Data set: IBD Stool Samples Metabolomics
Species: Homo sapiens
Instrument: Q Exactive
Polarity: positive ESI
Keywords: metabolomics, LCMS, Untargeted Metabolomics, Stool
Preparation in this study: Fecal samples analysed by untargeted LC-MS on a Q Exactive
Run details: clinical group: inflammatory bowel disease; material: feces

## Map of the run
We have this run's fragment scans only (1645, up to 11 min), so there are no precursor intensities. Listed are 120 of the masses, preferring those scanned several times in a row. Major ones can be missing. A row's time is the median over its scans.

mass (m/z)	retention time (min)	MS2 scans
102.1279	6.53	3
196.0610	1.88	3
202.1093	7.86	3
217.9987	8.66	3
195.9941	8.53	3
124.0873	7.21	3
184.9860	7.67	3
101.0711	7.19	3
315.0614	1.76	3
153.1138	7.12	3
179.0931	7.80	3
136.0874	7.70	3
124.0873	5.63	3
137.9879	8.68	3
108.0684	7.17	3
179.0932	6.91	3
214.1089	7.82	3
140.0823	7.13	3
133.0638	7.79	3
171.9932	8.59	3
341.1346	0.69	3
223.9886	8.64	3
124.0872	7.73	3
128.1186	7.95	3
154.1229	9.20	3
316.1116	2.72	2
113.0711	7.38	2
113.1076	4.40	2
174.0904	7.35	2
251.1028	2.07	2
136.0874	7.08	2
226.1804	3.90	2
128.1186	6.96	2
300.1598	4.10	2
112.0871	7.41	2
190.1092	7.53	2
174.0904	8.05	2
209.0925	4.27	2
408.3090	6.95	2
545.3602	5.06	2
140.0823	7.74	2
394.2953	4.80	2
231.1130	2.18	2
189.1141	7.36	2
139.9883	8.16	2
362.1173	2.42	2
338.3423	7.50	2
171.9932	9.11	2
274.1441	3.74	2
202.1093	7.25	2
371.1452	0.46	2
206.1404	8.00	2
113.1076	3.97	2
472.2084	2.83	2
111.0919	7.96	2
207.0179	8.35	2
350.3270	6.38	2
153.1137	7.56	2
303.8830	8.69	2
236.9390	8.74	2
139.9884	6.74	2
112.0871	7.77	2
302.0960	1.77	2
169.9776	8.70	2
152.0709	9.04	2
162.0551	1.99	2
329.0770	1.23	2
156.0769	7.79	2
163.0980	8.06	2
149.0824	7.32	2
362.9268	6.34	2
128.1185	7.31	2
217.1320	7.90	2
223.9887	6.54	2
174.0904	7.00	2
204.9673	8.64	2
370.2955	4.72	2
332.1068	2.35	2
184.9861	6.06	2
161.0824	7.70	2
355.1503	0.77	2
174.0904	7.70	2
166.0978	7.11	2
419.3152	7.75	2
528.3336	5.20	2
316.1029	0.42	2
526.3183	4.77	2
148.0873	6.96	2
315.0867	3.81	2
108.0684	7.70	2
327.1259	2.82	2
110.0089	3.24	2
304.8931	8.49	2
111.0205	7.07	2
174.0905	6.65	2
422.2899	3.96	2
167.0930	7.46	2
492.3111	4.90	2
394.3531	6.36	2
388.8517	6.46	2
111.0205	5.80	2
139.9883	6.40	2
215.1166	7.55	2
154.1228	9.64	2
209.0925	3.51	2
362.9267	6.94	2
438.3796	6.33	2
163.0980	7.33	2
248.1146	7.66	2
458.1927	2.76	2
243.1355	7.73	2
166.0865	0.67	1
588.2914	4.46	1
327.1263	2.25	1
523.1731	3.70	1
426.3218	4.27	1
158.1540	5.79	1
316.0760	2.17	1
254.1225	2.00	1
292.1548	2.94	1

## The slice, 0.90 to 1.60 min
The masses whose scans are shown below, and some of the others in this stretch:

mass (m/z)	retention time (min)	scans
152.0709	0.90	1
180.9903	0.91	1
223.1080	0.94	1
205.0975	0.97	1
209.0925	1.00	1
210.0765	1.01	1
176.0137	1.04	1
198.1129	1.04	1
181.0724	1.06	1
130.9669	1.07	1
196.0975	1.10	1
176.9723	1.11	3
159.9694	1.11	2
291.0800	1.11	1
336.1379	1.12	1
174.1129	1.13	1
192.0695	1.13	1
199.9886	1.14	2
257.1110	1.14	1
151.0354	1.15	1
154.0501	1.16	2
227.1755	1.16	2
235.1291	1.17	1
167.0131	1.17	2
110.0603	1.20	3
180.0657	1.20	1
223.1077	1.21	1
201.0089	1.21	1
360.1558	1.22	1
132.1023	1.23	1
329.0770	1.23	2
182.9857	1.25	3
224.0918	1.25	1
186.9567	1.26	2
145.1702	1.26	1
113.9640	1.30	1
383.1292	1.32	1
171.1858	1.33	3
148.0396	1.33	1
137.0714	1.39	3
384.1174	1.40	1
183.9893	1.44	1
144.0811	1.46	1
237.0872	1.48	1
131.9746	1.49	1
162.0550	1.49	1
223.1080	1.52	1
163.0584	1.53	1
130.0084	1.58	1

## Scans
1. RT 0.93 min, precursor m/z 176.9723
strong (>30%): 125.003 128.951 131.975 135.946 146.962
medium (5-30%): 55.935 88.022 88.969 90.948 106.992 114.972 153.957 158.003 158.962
Reads as inorganic or metal-containing ion.

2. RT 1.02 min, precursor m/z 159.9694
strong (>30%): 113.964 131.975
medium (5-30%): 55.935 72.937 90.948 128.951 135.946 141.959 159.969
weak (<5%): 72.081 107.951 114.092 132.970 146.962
Reads as inorganic or metal-containing ion.

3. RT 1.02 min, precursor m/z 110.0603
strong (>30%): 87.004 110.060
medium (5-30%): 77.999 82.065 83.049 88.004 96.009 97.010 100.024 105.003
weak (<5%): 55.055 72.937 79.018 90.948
Ion formula C6H8NO+; adduct and structure open. A better scan would help confirm this. Some main peaks are unassigned, so the spectrum may be mixed.

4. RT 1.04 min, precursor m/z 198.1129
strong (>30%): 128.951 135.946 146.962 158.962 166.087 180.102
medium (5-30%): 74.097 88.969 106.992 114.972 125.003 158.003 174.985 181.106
Tentative composition C10H16NO3+. Some main peaks are unassigned, so the spectrum may be mixed.

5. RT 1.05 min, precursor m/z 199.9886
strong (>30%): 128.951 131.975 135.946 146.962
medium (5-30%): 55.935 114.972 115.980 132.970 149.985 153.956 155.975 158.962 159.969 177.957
Reads as inorganic or metal-containing ion.

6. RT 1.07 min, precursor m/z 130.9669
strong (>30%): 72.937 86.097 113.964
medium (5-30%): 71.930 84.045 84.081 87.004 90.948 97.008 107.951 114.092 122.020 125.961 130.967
Reads as iron adduct ion (FeC2H5NO2+).

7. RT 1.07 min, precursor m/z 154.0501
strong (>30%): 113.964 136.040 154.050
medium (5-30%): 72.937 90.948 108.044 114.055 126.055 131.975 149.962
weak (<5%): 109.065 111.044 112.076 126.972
C7H8NO3+; most likely C7H7NO3 as [M+H]+. No structure assigned.

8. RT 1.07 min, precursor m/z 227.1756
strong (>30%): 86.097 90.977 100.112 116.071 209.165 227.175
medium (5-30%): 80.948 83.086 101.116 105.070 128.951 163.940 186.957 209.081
Tentative composition C12H23N2O2+.
Peak assignments: 83.086: C6H11+ (C6H12N2O2 lost); 86.097: C5H12N+ (C7H11NO2 lost); 100.112: C6H14N+ (C6H9NO2 lost); 105.070: C8H9+; 116.071: C5H10NO2+ (C7H13N lost); 209.165: C12H21N2O+ (H2O lost); 227.175: C12H23N2O2+ precursor
Structure candidates for C12H22N2O2 [M+H]+, most likely first: 1,8-diazacyclotetradecane-2,7-dione, O=C1CCCCC(=O)NCCCCCCN1, p=23%; something else, p=77%

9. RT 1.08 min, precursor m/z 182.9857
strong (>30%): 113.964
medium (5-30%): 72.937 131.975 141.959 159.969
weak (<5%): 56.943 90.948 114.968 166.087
Reads as inorganic or metal-containing ion.

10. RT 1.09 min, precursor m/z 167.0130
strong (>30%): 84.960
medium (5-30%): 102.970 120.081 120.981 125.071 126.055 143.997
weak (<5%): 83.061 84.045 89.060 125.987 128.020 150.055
Reads as calcium adduct ion (CaC5H7N2O2+).

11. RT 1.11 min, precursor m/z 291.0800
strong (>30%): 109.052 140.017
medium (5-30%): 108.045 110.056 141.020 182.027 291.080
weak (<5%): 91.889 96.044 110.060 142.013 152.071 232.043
The ion is best explained as C14H15N2O3S+.
Peak assignments: 108.045: C6H6NO+ (C8H9NO2S lost); 109.052: C6H7NO+•; 140.017: C6H6NOS+ (C8H9NO2 lost); 152.071: C8H10NO2+ (C6H5NOS lost); 182.027: C8H8NO2S+ (C6H7NO lost); 291.080: C14H15N2O3S+ precursor

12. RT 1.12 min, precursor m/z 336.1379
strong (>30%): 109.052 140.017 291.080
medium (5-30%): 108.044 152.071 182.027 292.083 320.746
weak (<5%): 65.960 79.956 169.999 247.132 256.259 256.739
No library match. Formula candidates: C16H22N3O3S+ 0.87. If right, neutral C16H21N3O3S, [M+H]+. Assuming C16H22N3O3S+: assigned ions: 291.080 C14H15N2O3S+, 182.027 C8H8NO2S+, 152.071 C8H10NO2+, 140.017 C6H6NOS+, 108.044 C6H6NO+. Neutral losses: C2H7N to 291.080.

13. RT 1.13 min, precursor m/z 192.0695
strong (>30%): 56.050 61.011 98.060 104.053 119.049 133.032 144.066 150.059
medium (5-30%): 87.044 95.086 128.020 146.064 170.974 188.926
Formula C7H13NO3S, ion [M+H]+. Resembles N-acetyl-dl-methionine (CSCCC(NC(C)=O)C(=O)O) but not peak for peak; possibly an isomer. Alternative with the same formula: CCCC(=O)NC(CS)C(=O)O. Belongs to Organic acids and derivatives / Carboxylic acids and derivatives.
Peak assignments: 56.050: C3H6N+ (C4H8O3S lost); 61.011: C2H5S+ (C5H9NO3 lost); 98.060: C5H8NO+ (C2H6O2S lost); 104.053: C4H10NS+ (C3H4O3 lost); 133.032: C5H9O2S+ (C2H5NO lost); 144.066: C6H10NO3+ (CH4S lost); 146.064: C6H12NOS+ (CH2O2 lost); 150.059: C5H12NO2S+ (C2H2O lost)

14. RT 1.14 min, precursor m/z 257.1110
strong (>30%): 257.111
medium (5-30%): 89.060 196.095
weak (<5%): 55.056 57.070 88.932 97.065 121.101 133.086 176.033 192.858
Tentative composition C9H18N2NaO5+. This ion alone may not settle the call.
Peak assignments: 57.070: C4H9+; 89.060: C4H9O2+ (C5H9N2NaO3 lost); 97.065: C6H9O+ (C3H9N2NaO4 lost); 121.101: C9H13+; 133.086: C6H13O3+ (C3H5N2NaO2 lost); 196.095: C8H15NNaO3+ (CH3NO2 lost); 257.111: C9H18N2NaO5+ precursor

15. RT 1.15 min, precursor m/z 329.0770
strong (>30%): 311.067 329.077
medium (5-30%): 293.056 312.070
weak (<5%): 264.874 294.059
C16H13N2O6+; most likely C16H12N2O6 as [M+H]+. No structure assigned.
Peak assignments: 293.056: C16H9N2O4+ (2 H2O lost); 311.067: C16H11N2O5+ (H2O lost); 329.077: C16H13N2O6+ precursor
Structure candidates for C16H12N2O6 [M+H]+, most likely first: Actinocin, Cc1c2oc3c(C)ccc(C(=O)O)c3nc-2c(C(=O)O)c(N)c1=O, p=16%; O=C(O)c1cccc(N=CC=Nc2cccc(C(=O)O)c2O)c1O, p=10%; O=C(O)c1cc(N=CC=Nc2ccc(O)c(C(=O)O)c2)ccc1O, p=5%; O=C(O)c1ccc(N=CC=Nc2ccc(C(=O)O)c(O)c2)cc1O, p=4%; something else, p=65%

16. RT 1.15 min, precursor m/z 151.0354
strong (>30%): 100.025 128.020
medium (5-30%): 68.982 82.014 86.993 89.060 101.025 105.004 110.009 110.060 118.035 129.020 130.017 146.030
Reads as magnesium adduct ion (MgC5H7N2O2+). A better scan would help confirm this.

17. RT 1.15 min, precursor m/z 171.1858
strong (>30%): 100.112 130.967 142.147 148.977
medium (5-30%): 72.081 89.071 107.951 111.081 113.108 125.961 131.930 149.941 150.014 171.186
C10H23N2+; most likely C10H22N2 as [M+H]+. No structure assigned.

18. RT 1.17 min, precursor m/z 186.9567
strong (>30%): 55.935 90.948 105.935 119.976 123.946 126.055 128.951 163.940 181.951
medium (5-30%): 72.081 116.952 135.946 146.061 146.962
Reads as inorganic or metal-containing ion.

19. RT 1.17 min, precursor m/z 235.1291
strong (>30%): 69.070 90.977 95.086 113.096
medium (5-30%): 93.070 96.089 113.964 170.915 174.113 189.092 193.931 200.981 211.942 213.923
Tentative composition C9H19N2O5+. This ion alone may not settle the call.
Peak assignments: 69.070: C5H9+ (C4H10N2O5 lost); 93.070: C7H9+; 95.086: C7H11+ (C2H8N2O5 lost); 113.096: C7H13O+ (C2H6N2O4 lost); 174.113: C8H16NO3+ (CH3NO2 lost)

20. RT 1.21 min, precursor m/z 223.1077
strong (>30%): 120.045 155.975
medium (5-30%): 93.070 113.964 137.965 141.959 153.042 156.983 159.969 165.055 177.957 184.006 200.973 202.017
Tentative composition C11H15N2O3+. Some main peaks are unassigned, so the spectrum may be mixed.

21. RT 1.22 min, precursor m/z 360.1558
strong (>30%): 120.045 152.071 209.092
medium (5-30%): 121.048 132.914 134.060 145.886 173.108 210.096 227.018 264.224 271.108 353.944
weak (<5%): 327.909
C18H22N3O5+; most likely C18H21N3O5 as [M+H]+. No structure assigned.
Peak assignments: 120.045: C7H6NO+; 134.060: C8H8NO+; 152.071: C8H10NO2+; 173.108: C11H13N2+ (C7H9NO5 lost); 209.092: C10H13N2O3+ (C8H9NO2 lost); 271.108: C15H15N2O3+ (C3H7NO2 lost)

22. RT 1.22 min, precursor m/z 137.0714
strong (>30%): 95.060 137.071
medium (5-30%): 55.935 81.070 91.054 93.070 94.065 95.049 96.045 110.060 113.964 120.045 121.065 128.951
Ion formula C7H9N2O+; adduct and structure open.
Peak assignments: 81.070: C6H9+ (CN2O lost); 94.065: C6H8N+ (HNCO lost); 95.049: C6H7O+ (CH2N2 lost); 95.060: C5H7N2+ (C2H2O lost); 96.045: C5H6NO+ (C2H3N lost); 110.060: C6H8NO+ (HCN lost); 120.045: C7H6NO+ (NH3 lost); 137.071: C7H9N2O+ precursor

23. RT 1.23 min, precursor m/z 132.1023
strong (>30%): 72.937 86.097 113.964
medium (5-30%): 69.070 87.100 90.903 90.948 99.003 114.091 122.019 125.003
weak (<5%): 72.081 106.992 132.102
C6H14NO2+; most likely C6H13NO2 as [M+H]+. No structure assigned.

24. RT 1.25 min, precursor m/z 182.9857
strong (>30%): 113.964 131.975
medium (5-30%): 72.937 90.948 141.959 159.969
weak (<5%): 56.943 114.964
Reads as inorganic or metal-containing ion.

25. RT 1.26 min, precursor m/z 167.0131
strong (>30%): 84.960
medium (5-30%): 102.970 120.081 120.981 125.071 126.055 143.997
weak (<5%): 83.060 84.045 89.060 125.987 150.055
Reads as calcium adduct ion (CaC5H7N2O2+).

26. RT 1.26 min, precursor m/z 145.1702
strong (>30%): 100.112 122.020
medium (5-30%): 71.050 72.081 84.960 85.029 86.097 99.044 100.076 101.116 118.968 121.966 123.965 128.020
C8H21N2+; most likely C8H20N2 as [M+H]+. No structure assigned.

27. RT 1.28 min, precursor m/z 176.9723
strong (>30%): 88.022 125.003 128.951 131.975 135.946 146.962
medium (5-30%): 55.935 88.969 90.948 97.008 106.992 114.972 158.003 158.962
Reads as inorganic or metal-containing ion.

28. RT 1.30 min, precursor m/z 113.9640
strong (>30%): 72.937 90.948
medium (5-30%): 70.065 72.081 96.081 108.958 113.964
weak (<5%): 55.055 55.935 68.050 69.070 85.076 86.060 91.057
Reads as iron adduct ion (FeC2H4NO+).

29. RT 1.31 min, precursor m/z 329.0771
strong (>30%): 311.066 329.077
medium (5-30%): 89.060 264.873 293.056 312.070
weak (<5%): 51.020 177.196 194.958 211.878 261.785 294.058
C16H13N2O6+; most likely C16H12N2O6 as [M+H]+. No structure assigned.
Peak assignments: 293.056: C16H9N2O4+ (2 H2O lost); 311.066: C16H11N2O5+ (H2O lost); 329.077: C16H13N2O6+ precursor
Structure candidates for C16H12N2O6 [M+H]+, most likely first: Actinocin, Cc1c2oc3c(C)ccc(C(=O)O)c3nc-2c(C(=O)O)c(N)c1=O, p=16%; O=C(O)c1cccc(N=CC=Nc2cccc(C(=O)O)c2O)c1O, p=10%; O=C(O)c1cc(N=CC=Nc2ccc(O)c(C(=O)O)c2)ccc1O, p=5%; O=C(O)c1ccc(N=CC=Nc2ccc(C(=O)O)c(O)c2)cc1O, p=4%; something else, p=65%

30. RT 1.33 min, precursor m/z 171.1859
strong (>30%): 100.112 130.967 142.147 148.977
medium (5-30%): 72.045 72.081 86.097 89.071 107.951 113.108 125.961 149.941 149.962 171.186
C10H23N2+; most likely C10H22N2 as [M+H]+. No structure assigned. A better scan would help confirm this.
Peak assignments: 72.081: C4H10N+ (C6H13N lost); 86.097: C5H12N+ (C5H11N lost); 100.112: C6H14N+ (C4H9N lost); 113.108: C6H13N2+ (C4H10 lost); 171.186: C10H23N2+ precursor
Structure candidates for C10H22N2 [M+H]+, most likely first: N,N,N',N'-tetraethylethene-1,2-diamine, CCN(C=CN(CC)CC)CC, p=16%; something else, p=84%

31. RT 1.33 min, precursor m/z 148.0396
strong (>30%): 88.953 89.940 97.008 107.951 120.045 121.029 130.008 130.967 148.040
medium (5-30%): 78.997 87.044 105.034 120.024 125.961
Tentative composition C8H6NO2+. Some main peaks are unassigned, so the spectrum may be mixed.

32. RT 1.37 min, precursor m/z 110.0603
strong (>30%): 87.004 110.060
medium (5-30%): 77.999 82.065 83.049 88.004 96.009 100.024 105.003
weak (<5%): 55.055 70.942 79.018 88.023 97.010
Tentative composition C6H8NO+. A better scan would help confirm this. Some main peaks are unassigned, so the spectrum may be mixed.

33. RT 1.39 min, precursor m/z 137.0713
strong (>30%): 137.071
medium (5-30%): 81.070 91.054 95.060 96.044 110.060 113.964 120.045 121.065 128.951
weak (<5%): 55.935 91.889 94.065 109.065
Ion formula C7H9N2O+; adduct and structure open.
Peak assignments: 81.070: C6H9+ (CN2O lost); 94.065: C6H8N+ (HNCO lost); 95.060: C5H7N2+ (C2H2O lost); 96.044: C5H6NO+ (C2H3N lost); 110.060: C6H8NO+ (HCN lost); 120.045: C7H6NO+ (NH3 lost); 137.071: C7H9N2O+ precursor

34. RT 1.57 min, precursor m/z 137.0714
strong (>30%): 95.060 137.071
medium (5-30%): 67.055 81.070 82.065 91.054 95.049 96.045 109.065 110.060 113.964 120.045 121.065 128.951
Ion formula C7H9N2O+; adduct and structure open.
Peak assignments: 67.055: C5H7+ (C2H2N2O lost); 81.070: C6H9+ (CN2O lost); 82.065: C5H8N+ (C2HNO lost); 95.049: C6H7O+ (CH2N2 lost); 95.060: C5H7N2+ (C2H2O lost); 96.045: C5H6NO+ (C2H3N lost); 110.060: C6H8NO+ (HCN lost); 120.045: C7H6NO+ (NH3 lost); 137.071: C7H9N2O+ precursor

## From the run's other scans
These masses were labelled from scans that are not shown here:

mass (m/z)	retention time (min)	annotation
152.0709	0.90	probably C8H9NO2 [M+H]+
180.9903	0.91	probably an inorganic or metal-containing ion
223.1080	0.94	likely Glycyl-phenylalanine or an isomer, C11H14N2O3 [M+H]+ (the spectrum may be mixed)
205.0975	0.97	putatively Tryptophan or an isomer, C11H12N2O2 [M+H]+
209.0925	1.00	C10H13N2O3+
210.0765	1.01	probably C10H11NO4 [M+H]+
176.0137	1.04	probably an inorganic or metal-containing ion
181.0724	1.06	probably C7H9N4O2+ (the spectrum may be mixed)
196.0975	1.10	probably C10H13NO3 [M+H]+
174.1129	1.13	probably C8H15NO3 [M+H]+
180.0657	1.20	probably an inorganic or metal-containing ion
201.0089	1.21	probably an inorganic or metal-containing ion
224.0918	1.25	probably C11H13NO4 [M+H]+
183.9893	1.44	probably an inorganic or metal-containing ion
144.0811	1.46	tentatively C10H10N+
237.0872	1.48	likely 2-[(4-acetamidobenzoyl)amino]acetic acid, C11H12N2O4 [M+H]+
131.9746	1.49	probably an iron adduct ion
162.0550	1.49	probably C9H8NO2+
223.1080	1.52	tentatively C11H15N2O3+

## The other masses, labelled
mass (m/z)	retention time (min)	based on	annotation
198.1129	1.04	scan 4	tentatively C10H16NO3+ (the spectrum may be mixed)
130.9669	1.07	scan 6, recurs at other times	probably an iron adduct ion (perhaps background, or a peak's tail)
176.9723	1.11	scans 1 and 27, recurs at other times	probably an inorganic or metal-containing ion (perhaps background, or a peak's tail)
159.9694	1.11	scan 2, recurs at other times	probably an inorganic or metal-containing ion (perhaps background, or a peak's tail)
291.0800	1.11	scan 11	C14H15N2O3S+
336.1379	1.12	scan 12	no label
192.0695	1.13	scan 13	tentatively N-acetyl-dl-methionine or an isomer, C7H13NO3S [M+H]+
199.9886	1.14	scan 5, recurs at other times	probably an inorganic or metal-containing ion (perhaps background, or a peak's tail)
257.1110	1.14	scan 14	tentatively C9H18N2NaO5+
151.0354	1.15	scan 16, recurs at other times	probably a magnesium adduct ion (perhaps background, or a peak's tail)
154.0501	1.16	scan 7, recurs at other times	probably C7H7NO3 [M+H]+ (perhaps background, or a peak's tail)
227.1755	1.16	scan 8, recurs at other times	tentatively C12H23N2O2+ (perhaps background, or a peak's tail)
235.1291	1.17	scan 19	tentatively C9H19N2O5+
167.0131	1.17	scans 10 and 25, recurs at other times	probably a calcium adduct ion (perhaps background, or a peak's tail)
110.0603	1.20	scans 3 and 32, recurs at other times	probably C6H8NO+ (the spectrum may be mixed) (perhaps background, or a peak's tail)
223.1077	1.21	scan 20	tentatively C11H15N2O3+ (the spectrum may be mixed)
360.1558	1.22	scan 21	probably C18H21N3O5 [M+H]+
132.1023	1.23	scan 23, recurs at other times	probably C6H13NO2 [M+H]+ (perhaps background, or a peak's tail)
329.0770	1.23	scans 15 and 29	probably C16H12N2O6 [M+H]+
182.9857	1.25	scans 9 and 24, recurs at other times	probably an inorganic or metal-containing ion (perhaps background, or a peak's tail)
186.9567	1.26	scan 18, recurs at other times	probably an inorganic or metal-containing ion (perhaps background, or a peak's tail)
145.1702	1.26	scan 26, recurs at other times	probably C8H20N2 [M+H]+ (perhaps background, or a peak's tail)
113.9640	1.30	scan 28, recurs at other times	probably an iron adduct ion (perhaps background, or a peak's tail)
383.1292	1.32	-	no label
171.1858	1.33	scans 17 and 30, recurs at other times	probably C10H22N2 [M+H]+ (perhaps background, or a peak's tail)
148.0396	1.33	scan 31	tentatively C8H6NO2+ (the spectrum may be mixed)
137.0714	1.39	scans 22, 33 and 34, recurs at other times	C7H9N2O+ (perhaps background, or a peak's tail)
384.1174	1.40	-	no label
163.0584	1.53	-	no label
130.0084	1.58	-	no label